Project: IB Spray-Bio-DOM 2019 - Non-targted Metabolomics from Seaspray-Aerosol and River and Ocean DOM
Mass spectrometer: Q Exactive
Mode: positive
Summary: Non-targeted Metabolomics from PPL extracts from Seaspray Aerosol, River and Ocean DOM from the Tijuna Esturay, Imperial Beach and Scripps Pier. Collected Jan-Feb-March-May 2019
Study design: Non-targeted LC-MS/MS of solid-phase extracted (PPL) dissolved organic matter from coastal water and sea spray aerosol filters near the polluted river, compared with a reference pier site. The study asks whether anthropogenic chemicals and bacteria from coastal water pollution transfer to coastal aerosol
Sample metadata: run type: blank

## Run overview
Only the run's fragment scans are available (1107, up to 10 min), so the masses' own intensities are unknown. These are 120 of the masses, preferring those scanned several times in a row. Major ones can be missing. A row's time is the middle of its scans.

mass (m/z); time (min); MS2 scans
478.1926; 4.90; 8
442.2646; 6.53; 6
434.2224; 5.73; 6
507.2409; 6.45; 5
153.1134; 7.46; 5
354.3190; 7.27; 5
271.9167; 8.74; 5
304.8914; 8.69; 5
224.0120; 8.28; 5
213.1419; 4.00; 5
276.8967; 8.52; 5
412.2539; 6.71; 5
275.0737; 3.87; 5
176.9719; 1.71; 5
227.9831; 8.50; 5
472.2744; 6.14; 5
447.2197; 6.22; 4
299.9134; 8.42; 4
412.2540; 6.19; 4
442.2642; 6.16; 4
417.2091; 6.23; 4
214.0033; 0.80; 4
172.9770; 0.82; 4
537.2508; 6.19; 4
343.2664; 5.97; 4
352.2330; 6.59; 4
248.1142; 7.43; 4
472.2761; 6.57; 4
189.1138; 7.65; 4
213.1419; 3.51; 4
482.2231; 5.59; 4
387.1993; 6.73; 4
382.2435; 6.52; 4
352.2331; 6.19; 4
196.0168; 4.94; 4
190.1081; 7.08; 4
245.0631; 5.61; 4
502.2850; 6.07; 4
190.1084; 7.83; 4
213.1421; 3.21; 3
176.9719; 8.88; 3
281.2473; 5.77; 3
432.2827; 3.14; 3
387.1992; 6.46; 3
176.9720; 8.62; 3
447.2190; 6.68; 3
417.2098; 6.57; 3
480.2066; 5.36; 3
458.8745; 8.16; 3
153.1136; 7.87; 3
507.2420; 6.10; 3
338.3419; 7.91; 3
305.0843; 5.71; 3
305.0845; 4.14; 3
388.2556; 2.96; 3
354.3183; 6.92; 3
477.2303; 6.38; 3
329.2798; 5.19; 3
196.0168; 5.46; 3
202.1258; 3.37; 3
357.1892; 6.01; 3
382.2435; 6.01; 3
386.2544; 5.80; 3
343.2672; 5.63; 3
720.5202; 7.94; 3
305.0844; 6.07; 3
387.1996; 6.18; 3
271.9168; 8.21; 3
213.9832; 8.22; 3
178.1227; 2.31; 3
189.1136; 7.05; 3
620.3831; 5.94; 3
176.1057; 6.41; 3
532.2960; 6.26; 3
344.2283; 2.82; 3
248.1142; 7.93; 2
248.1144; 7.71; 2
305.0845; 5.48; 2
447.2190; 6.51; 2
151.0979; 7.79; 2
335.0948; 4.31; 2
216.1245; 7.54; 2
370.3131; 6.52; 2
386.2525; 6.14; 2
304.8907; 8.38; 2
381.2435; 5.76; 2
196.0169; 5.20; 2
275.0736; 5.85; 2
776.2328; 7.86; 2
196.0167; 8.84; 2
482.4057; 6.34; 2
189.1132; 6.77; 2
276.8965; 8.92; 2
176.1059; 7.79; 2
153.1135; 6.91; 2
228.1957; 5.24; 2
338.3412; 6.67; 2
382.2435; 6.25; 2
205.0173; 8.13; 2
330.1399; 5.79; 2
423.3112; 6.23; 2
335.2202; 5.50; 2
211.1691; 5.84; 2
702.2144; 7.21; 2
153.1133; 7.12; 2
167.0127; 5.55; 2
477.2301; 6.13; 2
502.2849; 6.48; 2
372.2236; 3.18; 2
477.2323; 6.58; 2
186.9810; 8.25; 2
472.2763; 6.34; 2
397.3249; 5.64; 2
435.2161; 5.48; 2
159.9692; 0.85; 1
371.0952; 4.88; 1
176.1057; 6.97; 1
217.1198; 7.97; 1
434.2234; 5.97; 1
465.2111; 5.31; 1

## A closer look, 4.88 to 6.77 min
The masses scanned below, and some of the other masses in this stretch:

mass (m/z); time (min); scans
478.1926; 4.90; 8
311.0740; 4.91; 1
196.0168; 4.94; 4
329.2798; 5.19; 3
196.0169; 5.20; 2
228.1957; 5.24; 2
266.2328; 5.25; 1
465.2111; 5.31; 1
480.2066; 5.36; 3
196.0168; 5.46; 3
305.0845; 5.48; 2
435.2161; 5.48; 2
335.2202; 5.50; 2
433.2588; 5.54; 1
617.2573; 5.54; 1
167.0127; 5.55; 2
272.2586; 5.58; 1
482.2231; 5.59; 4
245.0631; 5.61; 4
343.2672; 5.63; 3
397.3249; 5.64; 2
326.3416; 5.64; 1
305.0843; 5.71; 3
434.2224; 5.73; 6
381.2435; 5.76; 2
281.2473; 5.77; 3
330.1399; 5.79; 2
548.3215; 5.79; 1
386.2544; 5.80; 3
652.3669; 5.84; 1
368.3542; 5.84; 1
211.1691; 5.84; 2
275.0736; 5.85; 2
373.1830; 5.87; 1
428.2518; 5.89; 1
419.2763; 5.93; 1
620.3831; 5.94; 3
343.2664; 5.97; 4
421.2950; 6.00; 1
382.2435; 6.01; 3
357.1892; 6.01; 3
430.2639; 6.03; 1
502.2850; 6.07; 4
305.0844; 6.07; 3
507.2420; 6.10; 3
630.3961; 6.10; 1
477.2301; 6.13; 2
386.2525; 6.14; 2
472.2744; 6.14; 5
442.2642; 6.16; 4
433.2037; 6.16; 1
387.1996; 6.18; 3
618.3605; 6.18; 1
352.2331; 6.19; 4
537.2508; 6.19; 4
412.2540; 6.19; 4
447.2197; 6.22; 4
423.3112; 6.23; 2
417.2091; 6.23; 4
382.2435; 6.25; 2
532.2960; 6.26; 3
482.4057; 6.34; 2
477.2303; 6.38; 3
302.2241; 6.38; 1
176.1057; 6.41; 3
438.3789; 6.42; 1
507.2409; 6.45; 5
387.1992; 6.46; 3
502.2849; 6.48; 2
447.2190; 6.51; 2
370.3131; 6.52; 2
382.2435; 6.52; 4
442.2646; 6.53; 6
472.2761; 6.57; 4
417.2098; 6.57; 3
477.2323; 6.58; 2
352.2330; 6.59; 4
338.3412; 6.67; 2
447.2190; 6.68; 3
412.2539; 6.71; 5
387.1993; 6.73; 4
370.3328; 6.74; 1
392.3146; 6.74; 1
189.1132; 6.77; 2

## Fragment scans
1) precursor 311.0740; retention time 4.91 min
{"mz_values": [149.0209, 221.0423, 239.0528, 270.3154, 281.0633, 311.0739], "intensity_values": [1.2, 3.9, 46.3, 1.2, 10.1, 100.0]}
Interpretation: C12H16NaO8+; most likely C12H16O8 as [M+Na]+. No structure assigned. (p = 0.85).
Peak assignments:
221.0423 = C9H10NaO5+ loss of C3H6O3
239.0528 = C9H12NaO6+ loss of C3H4O2
281.0633 = C11H14NaO7+ loss of CH2O
311.0739 = precursor

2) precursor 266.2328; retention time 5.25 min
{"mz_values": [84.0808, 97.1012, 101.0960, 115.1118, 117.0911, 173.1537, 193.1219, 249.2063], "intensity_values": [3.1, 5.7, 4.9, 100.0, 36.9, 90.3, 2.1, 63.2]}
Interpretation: Likely Tri(propylene glycol) butyl ether, CCCCOCC(C)OCC(C)OCC(C)O (C13H28O4, [M+NH4]+). (p = 0.71). Class: Organooxygen compounds.
Structure candidates for C13H28O4 [M+NH4]+, most likely first:
Tri(propylene glycol) butyl ether, CCCCOCC(C)OCC(C)OCC(C)O: 71%
3-[3-(3-butoxypropoxy)propoxy]propan-1-ol, CCCCOCCCOCCCOCCCO: 8%
not listed: 21%
Peak assignments:
97.1012 = C7H13+
101.0960 = C6H13O+
115.1118 = C7H15O+ (piece *C(C)COCCCC)
117.0911 = C6H13O2+ (piece *CC(C)OCC(C)O)
173.1537 = C10H21O2+ (piece *C(C)COC(C)COCCCC)
249.2063 = C13H29O4+ loss of NH3

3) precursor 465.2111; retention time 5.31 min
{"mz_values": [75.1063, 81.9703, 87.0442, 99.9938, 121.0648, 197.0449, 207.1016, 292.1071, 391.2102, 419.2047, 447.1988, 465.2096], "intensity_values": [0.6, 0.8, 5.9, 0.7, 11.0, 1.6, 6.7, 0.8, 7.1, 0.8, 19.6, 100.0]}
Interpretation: Precursor loses C2H2O3 to 391.2102. Ranked ion formulas (unconfirmed): C22H34NaO9+, score 0.40; C23H28F3N4O3+, score 0.16; C23H30N4NaO5+, score 0.10.

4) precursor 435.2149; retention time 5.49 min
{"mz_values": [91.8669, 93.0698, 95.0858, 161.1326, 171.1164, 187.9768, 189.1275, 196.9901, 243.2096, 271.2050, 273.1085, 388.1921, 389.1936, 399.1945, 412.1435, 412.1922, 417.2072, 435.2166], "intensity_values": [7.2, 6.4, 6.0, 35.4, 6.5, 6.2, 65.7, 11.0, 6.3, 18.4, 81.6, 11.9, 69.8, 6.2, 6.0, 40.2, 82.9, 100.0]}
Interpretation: No confident match or formula.

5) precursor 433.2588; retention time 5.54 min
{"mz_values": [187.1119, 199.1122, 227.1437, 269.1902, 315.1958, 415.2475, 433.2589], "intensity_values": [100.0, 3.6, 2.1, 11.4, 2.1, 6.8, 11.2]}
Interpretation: Tentative composition C25H37O6+. (p = 0.71).
Peak assignments:
187.1119 = C13H15O+
269.1902 = C19H25O+
415.2475 = C25H35O5+ loss of H2O
433.2589 = precursor

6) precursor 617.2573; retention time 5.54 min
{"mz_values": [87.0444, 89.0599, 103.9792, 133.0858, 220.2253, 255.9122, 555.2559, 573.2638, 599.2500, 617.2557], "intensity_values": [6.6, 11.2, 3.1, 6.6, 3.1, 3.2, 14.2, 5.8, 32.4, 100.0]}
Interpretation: Tentative composition C30H42NaO12+. (p = 0.70).
Peak assignments:
87.0444 = C4H7O2+
89.0599 = C4H9O2+
133.0858 = C6H13O3+
555.2559 = C29H40NaO9+ loss of CH2O3
617.2557 = precursor

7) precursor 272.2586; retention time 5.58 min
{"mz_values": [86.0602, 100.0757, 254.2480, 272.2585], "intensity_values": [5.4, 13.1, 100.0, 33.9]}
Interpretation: C16H34NO2+; most likely C16H33NO2 as [M+H]+. No structure assigned. (p = 0.81).
Structure candidates for C16H33NO2 [M+H]+, most likely first:
CCCCCCCCCCCCN1CCOC(O)C1 (in silico): 11%
not listed: 89%
Peak assignments:
86.0602 = C4H8NO+
100.0757 = C5H10NO+
254.2480 = C16H32NO+ loss of H2O
272.2585 = precursor

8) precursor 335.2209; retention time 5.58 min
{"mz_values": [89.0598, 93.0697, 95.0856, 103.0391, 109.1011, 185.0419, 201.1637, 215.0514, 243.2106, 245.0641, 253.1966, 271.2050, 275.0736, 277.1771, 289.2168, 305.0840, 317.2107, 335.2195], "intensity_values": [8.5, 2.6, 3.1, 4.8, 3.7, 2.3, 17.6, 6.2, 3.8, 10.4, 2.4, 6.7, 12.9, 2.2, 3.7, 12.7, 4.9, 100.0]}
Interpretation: Precursor loses H2O to 317.2107, CH2O2 + H2O to 271.2050.

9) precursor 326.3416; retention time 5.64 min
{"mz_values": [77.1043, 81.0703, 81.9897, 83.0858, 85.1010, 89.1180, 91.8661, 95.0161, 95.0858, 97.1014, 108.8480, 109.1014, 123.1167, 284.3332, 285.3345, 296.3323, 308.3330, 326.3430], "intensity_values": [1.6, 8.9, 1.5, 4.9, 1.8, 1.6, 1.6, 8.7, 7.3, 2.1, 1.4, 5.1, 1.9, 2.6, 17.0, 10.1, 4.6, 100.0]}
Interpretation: Tentative composition C21H44NO+. (p = 0.74).
Peak assignments:
81.0703 = C6H9+
83.0858 = C6H11+
85.1010 = C6H13+
95.0858 = C7H11+
97.1014 = C7H13+
109.1014 = C8H13+
123.1167 = C9H15+
296.3323 = C20H42N+ loss of CH2O
326.3430 = precursor

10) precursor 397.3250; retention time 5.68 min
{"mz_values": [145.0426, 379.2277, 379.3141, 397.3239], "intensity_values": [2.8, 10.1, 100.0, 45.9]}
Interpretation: Precursor loses H2O to 379.3141. Ranked ion formulas (unconfirmed): C23H45N2OS+, score 0.45.

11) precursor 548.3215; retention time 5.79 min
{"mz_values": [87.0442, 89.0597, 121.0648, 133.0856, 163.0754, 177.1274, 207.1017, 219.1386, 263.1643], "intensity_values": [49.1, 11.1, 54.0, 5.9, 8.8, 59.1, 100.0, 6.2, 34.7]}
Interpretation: Likely Cc1cc(CCC(=O)OCCOCCOCCOC(=O)CCc2cc(C)c(O)c(C(C)(C)C)c2)ccc1O (C30H42O8, [M+NH4]+). (p = 0.72). Class: Benzene and substituted derivatives.
Structure candidates for C30H42O8 [M+NH4]+, most likely first:
Cc1cc(CCC(=O)OCCOCCOCCOC(=O)CCc2cc(C)c(O)c(C(C)(C)C)c2)ccc1O: 72%
not listed: 28%
Peak assignments:
87.0442 = C4H7O2+
121.0648 = C8H9O+ (piece *Cc1ccc(O)c(C)c1)
163.0754 = C10H11O2+ (piece *C(=O)CCc1ccc(O)c(C)c1)
177.1274 = C12H17O+ (piece *Cc1cc(C)c(O)c(C(C)(C)C)c1)
207.1017 = C12H15O3+ (piece *CCOC(=O)CCc1ccc(O)c(C)c1)
219.1386 = C14H19O2+ (piece *C(=O)CCc1cc(C)c(O)c(C(C)(C)C)c1)
263.1643 = C16H23O3+ (piece *CCOC(=O)CCc1cc(C)c(O)c(C(C)(C)C)c1)

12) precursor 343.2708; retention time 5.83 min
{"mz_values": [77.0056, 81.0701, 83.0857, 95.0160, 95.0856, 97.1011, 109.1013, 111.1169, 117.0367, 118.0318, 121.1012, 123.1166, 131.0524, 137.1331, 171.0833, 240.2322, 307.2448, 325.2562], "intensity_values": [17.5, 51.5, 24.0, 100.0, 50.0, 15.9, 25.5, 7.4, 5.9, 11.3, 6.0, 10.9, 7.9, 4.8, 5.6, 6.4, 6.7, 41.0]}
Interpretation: No annotation.

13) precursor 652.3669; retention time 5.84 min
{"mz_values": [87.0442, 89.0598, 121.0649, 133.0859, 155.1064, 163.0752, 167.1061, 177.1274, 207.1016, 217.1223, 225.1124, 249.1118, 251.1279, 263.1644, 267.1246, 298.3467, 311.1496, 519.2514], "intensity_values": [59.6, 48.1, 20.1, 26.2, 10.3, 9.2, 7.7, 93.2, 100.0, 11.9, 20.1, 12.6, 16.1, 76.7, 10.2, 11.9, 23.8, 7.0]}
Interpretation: C34H54NO11+; most likely C34H50O11 as [M+NH4]+. No structure assigned. (p = 0.77).
Peak assignments:
87.0442 = C4H7O2+
89.0598 = C4H9O2+
121.0649 = C8H9O+
133.0859 = C6H13O3+
155.1064 = C9H15O2+
163.0752 = C10H11O2+
167.1061 = C10H15O2+
177.1274 = C12H17O+
207.1016 = C12H15O3+
217.1223 = C14H17O2+
225.1124 = C12H17O4+
249.1118 = C14H17O4+
251.1279 = C14H19O4+
263.1644 = C16H23O3+
267.1246 = C17H17NO2+•
298.3467 = C20H44N+
311.1496 = C16H23O6+

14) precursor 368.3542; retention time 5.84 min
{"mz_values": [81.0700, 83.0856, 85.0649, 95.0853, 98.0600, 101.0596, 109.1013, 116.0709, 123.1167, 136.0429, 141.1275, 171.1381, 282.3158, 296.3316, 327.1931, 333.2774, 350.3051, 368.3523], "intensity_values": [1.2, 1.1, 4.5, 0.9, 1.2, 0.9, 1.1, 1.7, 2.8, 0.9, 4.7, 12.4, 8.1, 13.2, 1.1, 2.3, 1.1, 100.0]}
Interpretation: No confident match or formula.

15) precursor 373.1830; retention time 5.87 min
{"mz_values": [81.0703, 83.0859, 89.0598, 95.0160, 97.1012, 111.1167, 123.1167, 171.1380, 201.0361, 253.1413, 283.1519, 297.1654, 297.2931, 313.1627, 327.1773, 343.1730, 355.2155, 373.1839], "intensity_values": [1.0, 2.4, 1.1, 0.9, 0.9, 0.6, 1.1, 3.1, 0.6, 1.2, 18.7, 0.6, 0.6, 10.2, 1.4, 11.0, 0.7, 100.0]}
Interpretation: C16H30NaO8+; most likely C16H30O8 as [M+Na]+. No structure assigned. (p = 0.80).
Peak assignments:
81.0703 = C6H9+
83.0859 = C6H11+
89.0598 = C4H9O2+
97.1012 = C7H13+
123.1167 = C9H15+
171.1380 = C10H19O2+
253.1413 = C12H22NaO4+
283.1519 = C13H24NaO5+ loss of C3H6O3
313.1627 = C14H26NaO6+ loss of C2H4O2
327.1773 = C15H28NaO6+ loss of CH2O2
343.1730 = C15H28NaO7+ loss of CH2O
373.1839 = precursor

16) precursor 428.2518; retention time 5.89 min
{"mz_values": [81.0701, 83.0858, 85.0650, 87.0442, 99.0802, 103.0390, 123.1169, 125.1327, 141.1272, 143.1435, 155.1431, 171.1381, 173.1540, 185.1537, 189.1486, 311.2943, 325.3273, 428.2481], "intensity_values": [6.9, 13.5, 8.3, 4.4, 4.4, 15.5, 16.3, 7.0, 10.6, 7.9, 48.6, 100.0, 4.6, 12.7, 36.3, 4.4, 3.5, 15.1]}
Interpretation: No confident match or formula.

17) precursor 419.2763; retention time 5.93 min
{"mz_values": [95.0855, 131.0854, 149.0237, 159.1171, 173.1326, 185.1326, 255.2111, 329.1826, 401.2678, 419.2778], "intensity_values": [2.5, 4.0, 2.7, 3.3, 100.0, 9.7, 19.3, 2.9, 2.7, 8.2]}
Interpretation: Tentatively CC(C)c1ccc2c(c1)CCC1C(C)(C(=O)OCC(CO)(CO)CO)CCCC21C (C25H38O5, [M+H]+). (p = 0.53).
Structure candidates for C25H38O5 [M+H]+, most likely first:
CC(C)c1ccc2c(c1)CCC1C(C)(C(=O)OCC(CO)(CO)CO)CCCC21C: 53%
not listed: 47%
Peak assignments:
131.0854 = C10H11+
173.1326 = C13H17+
185.1326 = C14H17+
255.2111 = C19H27+
419.2778 = precursor

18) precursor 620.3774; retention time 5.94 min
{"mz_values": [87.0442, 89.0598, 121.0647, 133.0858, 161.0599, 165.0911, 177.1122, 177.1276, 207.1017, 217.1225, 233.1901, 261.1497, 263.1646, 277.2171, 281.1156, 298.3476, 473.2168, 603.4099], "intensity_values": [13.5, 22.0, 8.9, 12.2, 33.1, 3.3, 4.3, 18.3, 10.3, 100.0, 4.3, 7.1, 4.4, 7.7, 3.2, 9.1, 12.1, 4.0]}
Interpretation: C34H54NO9+; most likely C34H50O9 as [M+NH4]+. No structure assigned. (p = 0.75).
Peak assignments:
87.0442 = C4H7O2+
121.0647 = C8H9O+
161.0599 = C10H9O2+
177.1276 = C12H17O+
207.1017 = C12H15O3+
217.1225 = C14H17O2+
233.1901 = C16H25O+
261.1497 = C16H21O3+
263.1646 = C16H23O3+
277.2171 = C18H29O2+
298.3476 = C20H44N+

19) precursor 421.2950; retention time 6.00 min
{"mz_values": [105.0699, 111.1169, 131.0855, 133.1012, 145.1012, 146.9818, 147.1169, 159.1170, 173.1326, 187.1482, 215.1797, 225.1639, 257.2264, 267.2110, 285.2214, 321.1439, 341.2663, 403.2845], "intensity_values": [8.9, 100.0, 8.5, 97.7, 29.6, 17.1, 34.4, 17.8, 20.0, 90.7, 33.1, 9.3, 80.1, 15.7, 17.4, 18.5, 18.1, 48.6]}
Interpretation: Tentative composition C25H41O5+. (p = 0.77).
Peak assignments:
105.0699 = C8H9+
111.1169 = C8H15+
131.0855 = C10H11+
133.1012 = C10H13+
145.1012 = C11H13+
147.1169 = C11H15+
159.1170 = C12H15+
173.1326 = C13H17+
187.1482 = C14H19+
215.1797 = C16H23+
225.1639 = C17H21+
257.2264 = C19H29+
285.2214 = C20H29O+
403.2845 = C25H39O4+ loss of H2O

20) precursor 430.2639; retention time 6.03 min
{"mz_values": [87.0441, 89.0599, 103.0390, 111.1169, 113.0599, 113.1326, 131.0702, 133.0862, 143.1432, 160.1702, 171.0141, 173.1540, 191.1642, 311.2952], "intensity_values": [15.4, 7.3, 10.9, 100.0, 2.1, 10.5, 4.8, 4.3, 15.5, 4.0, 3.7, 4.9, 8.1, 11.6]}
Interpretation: Tentative composition C18H40NO10+. This ion alone may not settle the call. (p = 0.77).
Peak assignments:
87.0441 = C4H7O2+
89.0599 = C4H9O2+
103.0390 = C4H7O3+
111.1169 = C8H15+
113.1326 = C8H17+
131.0702 = C6H11O3+
133.0862 = C6H13O3+
143.1432 = C9H19O+
173.1540 = C10H21O2+
191.1642 = C10H23O3+

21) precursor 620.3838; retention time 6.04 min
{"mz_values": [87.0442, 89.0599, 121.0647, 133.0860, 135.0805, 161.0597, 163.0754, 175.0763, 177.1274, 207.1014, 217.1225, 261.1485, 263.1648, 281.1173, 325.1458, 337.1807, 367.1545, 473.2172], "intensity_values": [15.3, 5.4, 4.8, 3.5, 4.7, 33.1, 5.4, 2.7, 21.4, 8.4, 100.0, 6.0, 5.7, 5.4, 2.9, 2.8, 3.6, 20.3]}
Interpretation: C34H54NO9+; most likely C34H50O9 as [M+NH4]+. No structure assigned. (p = 0.78).
Peak assignments:
87.0442 = C4H7O2+
121.0647 = C8H9O+
135.0805 = C9H11O+
161.0597 = C10H9O2+
163.0754 = C10H11O2+
177.1274 = C12H17O+
207.1014 = C12H15O3+
217.1225 = C14H17O2+
261.1485 = C16H21O3+
263.1648 = C16H23O3+
281.1173 = C18H17O3+

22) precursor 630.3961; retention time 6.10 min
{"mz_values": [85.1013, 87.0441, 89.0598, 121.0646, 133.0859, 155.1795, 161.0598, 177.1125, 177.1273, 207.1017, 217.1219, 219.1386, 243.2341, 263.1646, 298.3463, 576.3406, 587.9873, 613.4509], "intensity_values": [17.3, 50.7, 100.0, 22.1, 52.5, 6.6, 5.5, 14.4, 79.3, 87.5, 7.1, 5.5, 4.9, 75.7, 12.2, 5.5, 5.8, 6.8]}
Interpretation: Tentative composition C36H56NO8+. (p = 0.63).
Peak assignments:
85.1013 = C6H13+
87.0441 = C4H7O2+
121.0646 = C8H9O+
155.1795 = C11H23+
161.0598 = C10H9O2+
177.1273 = C12H17O+
207.1017 = C12H15O3+
217.1219 = C14H17O2+
219.1386 = C14H19O2+
263.1646 = C16H23O3+
298.3463 = C20H44N+

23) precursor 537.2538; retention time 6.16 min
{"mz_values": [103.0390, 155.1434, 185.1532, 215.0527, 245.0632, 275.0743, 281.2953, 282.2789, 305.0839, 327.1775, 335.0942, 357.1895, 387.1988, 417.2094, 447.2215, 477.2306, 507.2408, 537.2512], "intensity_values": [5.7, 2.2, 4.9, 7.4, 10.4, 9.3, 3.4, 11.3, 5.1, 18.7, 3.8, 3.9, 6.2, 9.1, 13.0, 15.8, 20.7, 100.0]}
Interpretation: Tentative composition C22H42NaO13+. (p = 0.51).
Peak assignments:
103.0390 = C4H7O3+
155.1434 = C10H19O+
185.1532 = C11H21O2+
215.0527 = C7H12NaO6+
245.0632 = C8H14NaO7+
275.0743 = C9H16NaO8+
305.0839 = C10H18NaO9+
327.1775 = C15H28NaO6+
335.0942 = C11H20NaO10+
357.1895 = C16H30NaO7+
387.1988 = C17H32NaO8+
417.2094 = C18H34NaO9+
477.2306 = C20H38NaO11+ loss of C2H4O2
507.2408 = C21H40NaO12+ loss of CH2O
537.2512 = precursor

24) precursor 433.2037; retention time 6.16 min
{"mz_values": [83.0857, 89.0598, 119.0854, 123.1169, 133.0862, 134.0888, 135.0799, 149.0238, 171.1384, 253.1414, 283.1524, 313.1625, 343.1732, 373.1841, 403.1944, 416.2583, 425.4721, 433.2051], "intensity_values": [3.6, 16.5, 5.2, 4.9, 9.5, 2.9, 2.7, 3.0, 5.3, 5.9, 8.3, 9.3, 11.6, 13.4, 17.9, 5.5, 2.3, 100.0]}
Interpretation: Precursor loses CH2O to 403.1944, C2H4O2 to 373.1841, C6H12O6 to 253.1414. Ranked ion formulas (unconfirmed): C18H34NaO10+, score 0.09.

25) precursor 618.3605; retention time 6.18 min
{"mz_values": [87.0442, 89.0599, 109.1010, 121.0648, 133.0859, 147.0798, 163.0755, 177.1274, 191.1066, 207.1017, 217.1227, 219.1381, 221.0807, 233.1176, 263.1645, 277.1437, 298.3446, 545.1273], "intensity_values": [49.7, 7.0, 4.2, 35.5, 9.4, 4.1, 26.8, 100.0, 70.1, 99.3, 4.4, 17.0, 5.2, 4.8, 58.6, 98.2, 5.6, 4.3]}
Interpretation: C34H52NO9+; most likely C34H48O9 as [M+NH4]+. No structure assigned. (p = 0.93).
Peak assignments:
87.0442 = C4H7O2+
109.1010 = C8H13+
121.0648 = C8H9O+
147.0798 = C10H11O+
163.0755 = C10H11O2+
177.1274 = C12H17O+
191.1066 = C12H15O2+
207.1017 = C12H15O3+
217.1227 = C14H17O2+
219.1381 = C14H19O2+
221.0807 = C12H13O4+
233.1176 = C14H17O3+
263.1645 = C16H23O3+
277.1437 = C16H21O4+

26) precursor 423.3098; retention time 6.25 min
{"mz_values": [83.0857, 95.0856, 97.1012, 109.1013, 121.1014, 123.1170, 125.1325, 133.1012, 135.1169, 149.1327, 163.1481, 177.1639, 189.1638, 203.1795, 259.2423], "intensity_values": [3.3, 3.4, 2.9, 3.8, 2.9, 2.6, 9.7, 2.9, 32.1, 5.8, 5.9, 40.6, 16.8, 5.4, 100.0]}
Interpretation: C25H43O5+; most likely C25H42O5 as [M+H]+. No structure assigned. (p = 0.96). Class: Prenol lipids.
Peak assignments:
125.1325 = C9H17+
135.1169 = C10H15+
149.1327 = C11H17+
163.1481 = C12H19+
177.1639 = C13H21+
189.1638 = C14H21+
203.1795 = C15H23+
259.2423 = C19H31+

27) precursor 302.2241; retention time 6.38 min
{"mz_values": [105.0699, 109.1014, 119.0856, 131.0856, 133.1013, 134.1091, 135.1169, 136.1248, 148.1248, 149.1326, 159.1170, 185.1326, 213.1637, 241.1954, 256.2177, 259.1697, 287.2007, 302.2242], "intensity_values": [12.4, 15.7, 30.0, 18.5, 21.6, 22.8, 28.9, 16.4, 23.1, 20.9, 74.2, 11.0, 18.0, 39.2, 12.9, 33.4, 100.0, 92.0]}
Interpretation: Precursor loses CH2O2 to 256.2177. Ranked ion formulas (unconfirmed): C16H33NO2P+, score 0.67. The first would be C16H32NO2P as [M+H]+.

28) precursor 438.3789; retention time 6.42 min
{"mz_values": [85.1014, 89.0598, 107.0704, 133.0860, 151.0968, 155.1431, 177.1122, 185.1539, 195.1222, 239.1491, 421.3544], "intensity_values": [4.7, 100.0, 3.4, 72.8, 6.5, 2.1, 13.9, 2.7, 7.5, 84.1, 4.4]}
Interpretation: C23H52NO6+; most likely C23H48O6 as [M+NH4]+. No structure assigned. (p = 0.89). Class: Organooxygen compounds.
Structure candidates for C23H48O6 [M+NH4]+, most likely first:
2-[2-[2-[2-(2-tridecoxyethoxy)ethoxy]ethoxy]ethoxy]ethanol, CCCCCCCCCCCCCOCCOCCOCCOCCOCCO: 20%
CCCCCCCCCCCC(C)OCCOCCOCCOCCOCCO (in silico): 11%
not listed: 69%
Peak assignments:
85.1014 = C6H13+
151.0968 = C6H15O4+
195.1222 = C8H19O5+
239.1491 = C10H23O6+
421.3544 = C23H49O6+ loss of NH3

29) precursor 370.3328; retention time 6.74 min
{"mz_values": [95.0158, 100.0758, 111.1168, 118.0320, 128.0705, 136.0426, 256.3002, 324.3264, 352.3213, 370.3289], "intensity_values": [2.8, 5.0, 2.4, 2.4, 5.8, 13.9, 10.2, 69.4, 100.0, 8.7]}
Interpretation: C22H44NO3+; most likely C22H43NO3 as [M+H]+. No structure assigned. (p = 0.99). Class: Fatty Acyls.
Structure candidates for C22H43NO3 [M+H]+, most likely first:
CCCCCCCCCCCCCCCCCNC(=O)CCCC(=O)O (in silico): 10%
CCCCCCCCCCCCCCCCN(C)C(=O)CCCC(=O)O (in silico): 3%
not listed: 87%
Peak assignments:
100.0758 = C5H10NO+
128.0705 = C6H10NO2+
256.3002 = C17H38N+
324.3264 = C21H42NO+ loss of CH2O2
352.3213 = C22H42NO2+ loss of H2O
370.3289 = precursor

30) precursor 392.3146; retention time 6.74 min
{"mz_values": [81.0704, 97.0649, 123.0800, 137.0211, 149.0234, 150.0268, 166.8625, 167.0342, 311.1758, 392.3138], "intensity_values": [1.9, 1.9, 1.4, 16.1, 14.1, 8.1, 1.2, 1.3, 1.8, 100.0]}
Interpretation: Elutes with scan 29, and together they fit one molecule, C22H43NO3, as [M+H]+ there and [M+Na]+ here. The ion is then C22H43NNaO3+.

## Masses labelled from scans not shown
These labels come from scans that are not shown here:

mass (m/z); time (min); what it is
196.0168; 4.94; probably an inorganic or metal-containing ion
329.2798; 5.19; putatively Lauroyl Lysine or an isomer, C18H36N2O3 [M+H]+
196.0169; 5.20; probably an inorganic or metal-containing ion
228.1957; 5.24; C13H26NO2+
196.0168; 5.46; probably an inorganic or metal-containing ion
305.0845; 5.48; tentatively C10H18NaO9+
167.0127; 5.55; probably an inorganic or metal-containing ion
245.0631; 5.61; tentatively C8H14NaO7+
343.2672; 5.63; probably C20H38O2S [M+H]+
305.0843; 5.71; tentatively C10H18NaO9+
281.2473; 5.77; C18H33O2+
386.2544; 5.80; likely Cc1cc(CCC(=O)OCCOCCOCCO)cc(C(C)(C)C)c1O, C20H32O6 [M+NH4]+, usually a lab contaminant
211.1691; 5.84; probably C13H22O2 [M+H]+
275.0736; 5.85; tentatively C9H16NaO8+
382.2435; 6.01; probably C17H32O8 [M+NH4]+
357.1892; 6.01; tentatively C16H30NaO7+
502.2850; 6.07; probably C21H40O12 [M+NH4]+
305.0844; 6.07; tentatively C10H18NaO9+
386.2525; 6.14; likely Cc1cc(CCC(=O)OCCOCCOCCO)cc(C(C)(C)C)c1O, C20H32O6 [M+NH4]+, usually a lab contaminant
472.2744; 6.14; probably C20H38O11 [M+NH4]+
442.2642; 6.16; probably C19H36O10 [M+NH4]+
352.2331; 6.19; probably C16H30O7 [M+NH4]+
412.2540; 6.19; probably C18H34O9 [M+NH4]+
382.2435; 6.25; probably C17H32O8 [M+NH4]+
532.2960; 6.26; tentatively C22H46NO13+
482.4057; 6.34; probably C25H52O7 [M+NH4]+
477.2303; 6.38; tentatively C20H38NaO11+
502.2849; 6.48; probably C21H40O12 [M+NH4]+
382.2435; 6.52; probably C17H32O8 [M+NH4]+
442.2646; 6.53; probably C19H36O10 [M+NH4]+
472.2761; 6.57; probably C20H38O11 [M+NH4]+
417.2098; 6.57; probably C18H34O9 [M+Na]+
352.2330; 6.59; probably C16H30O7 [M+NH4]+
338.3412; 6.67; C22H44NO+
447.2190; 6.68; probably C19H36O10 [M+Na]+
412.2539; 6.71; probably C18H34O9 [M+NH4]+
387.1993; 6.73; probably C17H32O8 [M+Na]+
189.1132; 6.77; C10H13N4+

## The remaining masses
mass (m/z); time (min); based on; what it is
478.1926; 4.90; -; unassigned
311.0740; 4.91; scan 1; probably C12H16O8 [M+Na]+
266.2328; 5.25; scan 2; likely Tri(propylene glycol) butyl ether, C13H28O4 [M+NH4]+, usually a lab contaminant
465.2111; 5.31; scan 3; unassigned
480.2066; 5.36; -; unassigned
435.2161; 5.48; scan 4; unassigned
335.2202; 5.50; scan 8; unassigned
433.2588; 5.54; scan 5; tentatively C25H37O6+
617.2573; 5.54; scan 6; tentatively C30H42NaO12+
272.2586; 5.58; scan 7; probably C16H33NO2 [M+H]+
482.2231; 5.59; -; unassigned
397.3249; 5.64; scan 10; unassigned
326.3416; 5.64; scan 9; tentatively C21H44NO+
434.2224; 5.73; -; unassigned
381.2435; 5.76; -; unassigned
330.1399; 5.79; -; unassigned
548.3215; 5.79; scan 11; likely Cc1cc(CCC(=O)OCCOCCOCCOC(=O)CCc2cc(C)c(O)c(C(C)(C)C)c2)ccc1O, C30H42O8 [M+NH4]+, usually a lab contaminant
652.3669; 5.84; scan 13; probably C34H50O11 [M+NH4]+
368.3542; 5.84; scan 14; unassigned
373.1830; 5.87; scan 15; probably C16H30O8 [M+Na]+
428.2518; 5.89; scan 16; unassigned
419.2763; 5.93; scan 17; tentatively CC(C)c1ccc2c(c1)CCC1C(C)(C(=O)OCC(CO)(CO)CO)CCCC21C, C25H38O5 [M+H]+
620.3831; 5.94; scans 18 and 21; probably C34H50O9 [M+NH4]+
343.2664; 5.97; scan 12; unassigned
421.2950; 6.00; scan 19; tentatively C25H41O5+
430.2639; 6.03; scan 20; tentatively C18H40NO10+
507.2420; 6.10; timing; probably [M+Na]+ of the molecule that gives 502.2850 (C21H40O12)
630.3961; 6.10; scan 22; tentatively C36H56NO8+
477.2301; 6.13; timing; probably [M+Na]+ of the molecule that gives 472.2744 (C20H38O11)
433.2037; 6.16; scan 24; unassigned
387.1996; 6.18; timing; probably [M+Na]+ of the molecule that gives 382.2435 (C17H32O8)
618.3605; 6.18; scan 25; probably C34H48O9 [M+NH4]+
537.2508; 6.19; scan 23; tentatively C22H42NaO13+
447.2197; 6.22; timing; probably [M+Na]+ of the molecule that gives 442.2642 (C19H36O10)
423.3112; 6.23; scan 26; probably C25H42O5 [M+H]+
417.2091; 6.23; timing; probably [M+Na]+ of the molecule that gives 412.2540 (C18H34O9)
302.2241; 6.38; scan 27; unassigned
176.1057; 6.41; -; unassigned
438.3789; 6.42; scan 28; probably C23H48O6 [M+NH4]+
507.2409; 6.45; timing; probably [M+Na]+ of the molecule that gives 502.2849 (C21H40O12)
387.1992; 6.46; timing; probably [M+Na]+ of the molecule that gives 382.2435 (C17H32O8)
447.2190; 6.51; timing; probably [M+Na]+ of the molecule that gives 442.2646 (C19H36O10)
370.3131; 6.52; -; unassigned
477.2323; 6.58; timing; probably [M+Na]+ of the molecule that gives 472.2761 (C20H38O11)
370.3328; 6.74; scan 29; probably C22H43NO3 [M+H]+
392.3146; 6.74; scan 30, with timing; probably [M+Na]+ of the molecule that gives 370.3328 (C22H43NO3)

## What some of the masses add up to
- At 6.07 min, 2 masses probably come from one molecule, C21H40O12: 502.2850 [M+NH4]+ and 507.2420 [M+Na]+.
- At 6.14 min, 2 masses probably come from one molecule, C20H38O11: 472.2744 [M+NH4]+ and 477.2301 [M+Na]+.
- At 6.16 min, 2 masses probably come from one molecule, C19H36O10: 442.2642 [M+NH4]+ and 447.2197 [M+Na]+.
- At 6.19 min, 2 masses probably come from one molecule, C18H34O9: 412.2540 [M+NH4]+ and 417.2091 [M+Na]+.
- At 6.25 min, 2 masses probably come from one molecule, C17H32O8: 382.2435 [M+NH4]+ and 387.1996 [M+Na]+.
- At 6.48 min, 2 masses probably come from one molecule, C21H40O12: 502.2849 [M+NH4]+ and 507.2409 [M+Na]+.
- At 6.52 min, 2 masses probably come from one molecule, C17H32O8: 382.2435 [M+NH4]+ and 387.1992 [M+Na]+.
- At 6.53 min, 2 masses probably come from one molecule, C19H36O10: 442.2646 [M+NH4]+ and 447.2190 [M+Na]+.
- At 6.57 min, 2 masses probably come from one molecule, C20H38O11: 472.2761 [M+NH4]+ and 477.2323 [M+Na]+.
- At 6.74 min, 2 masses probably come from one molecule, C22H43NO3: 370.3328 [M+H]+ and 392.3146 [M+Na]+.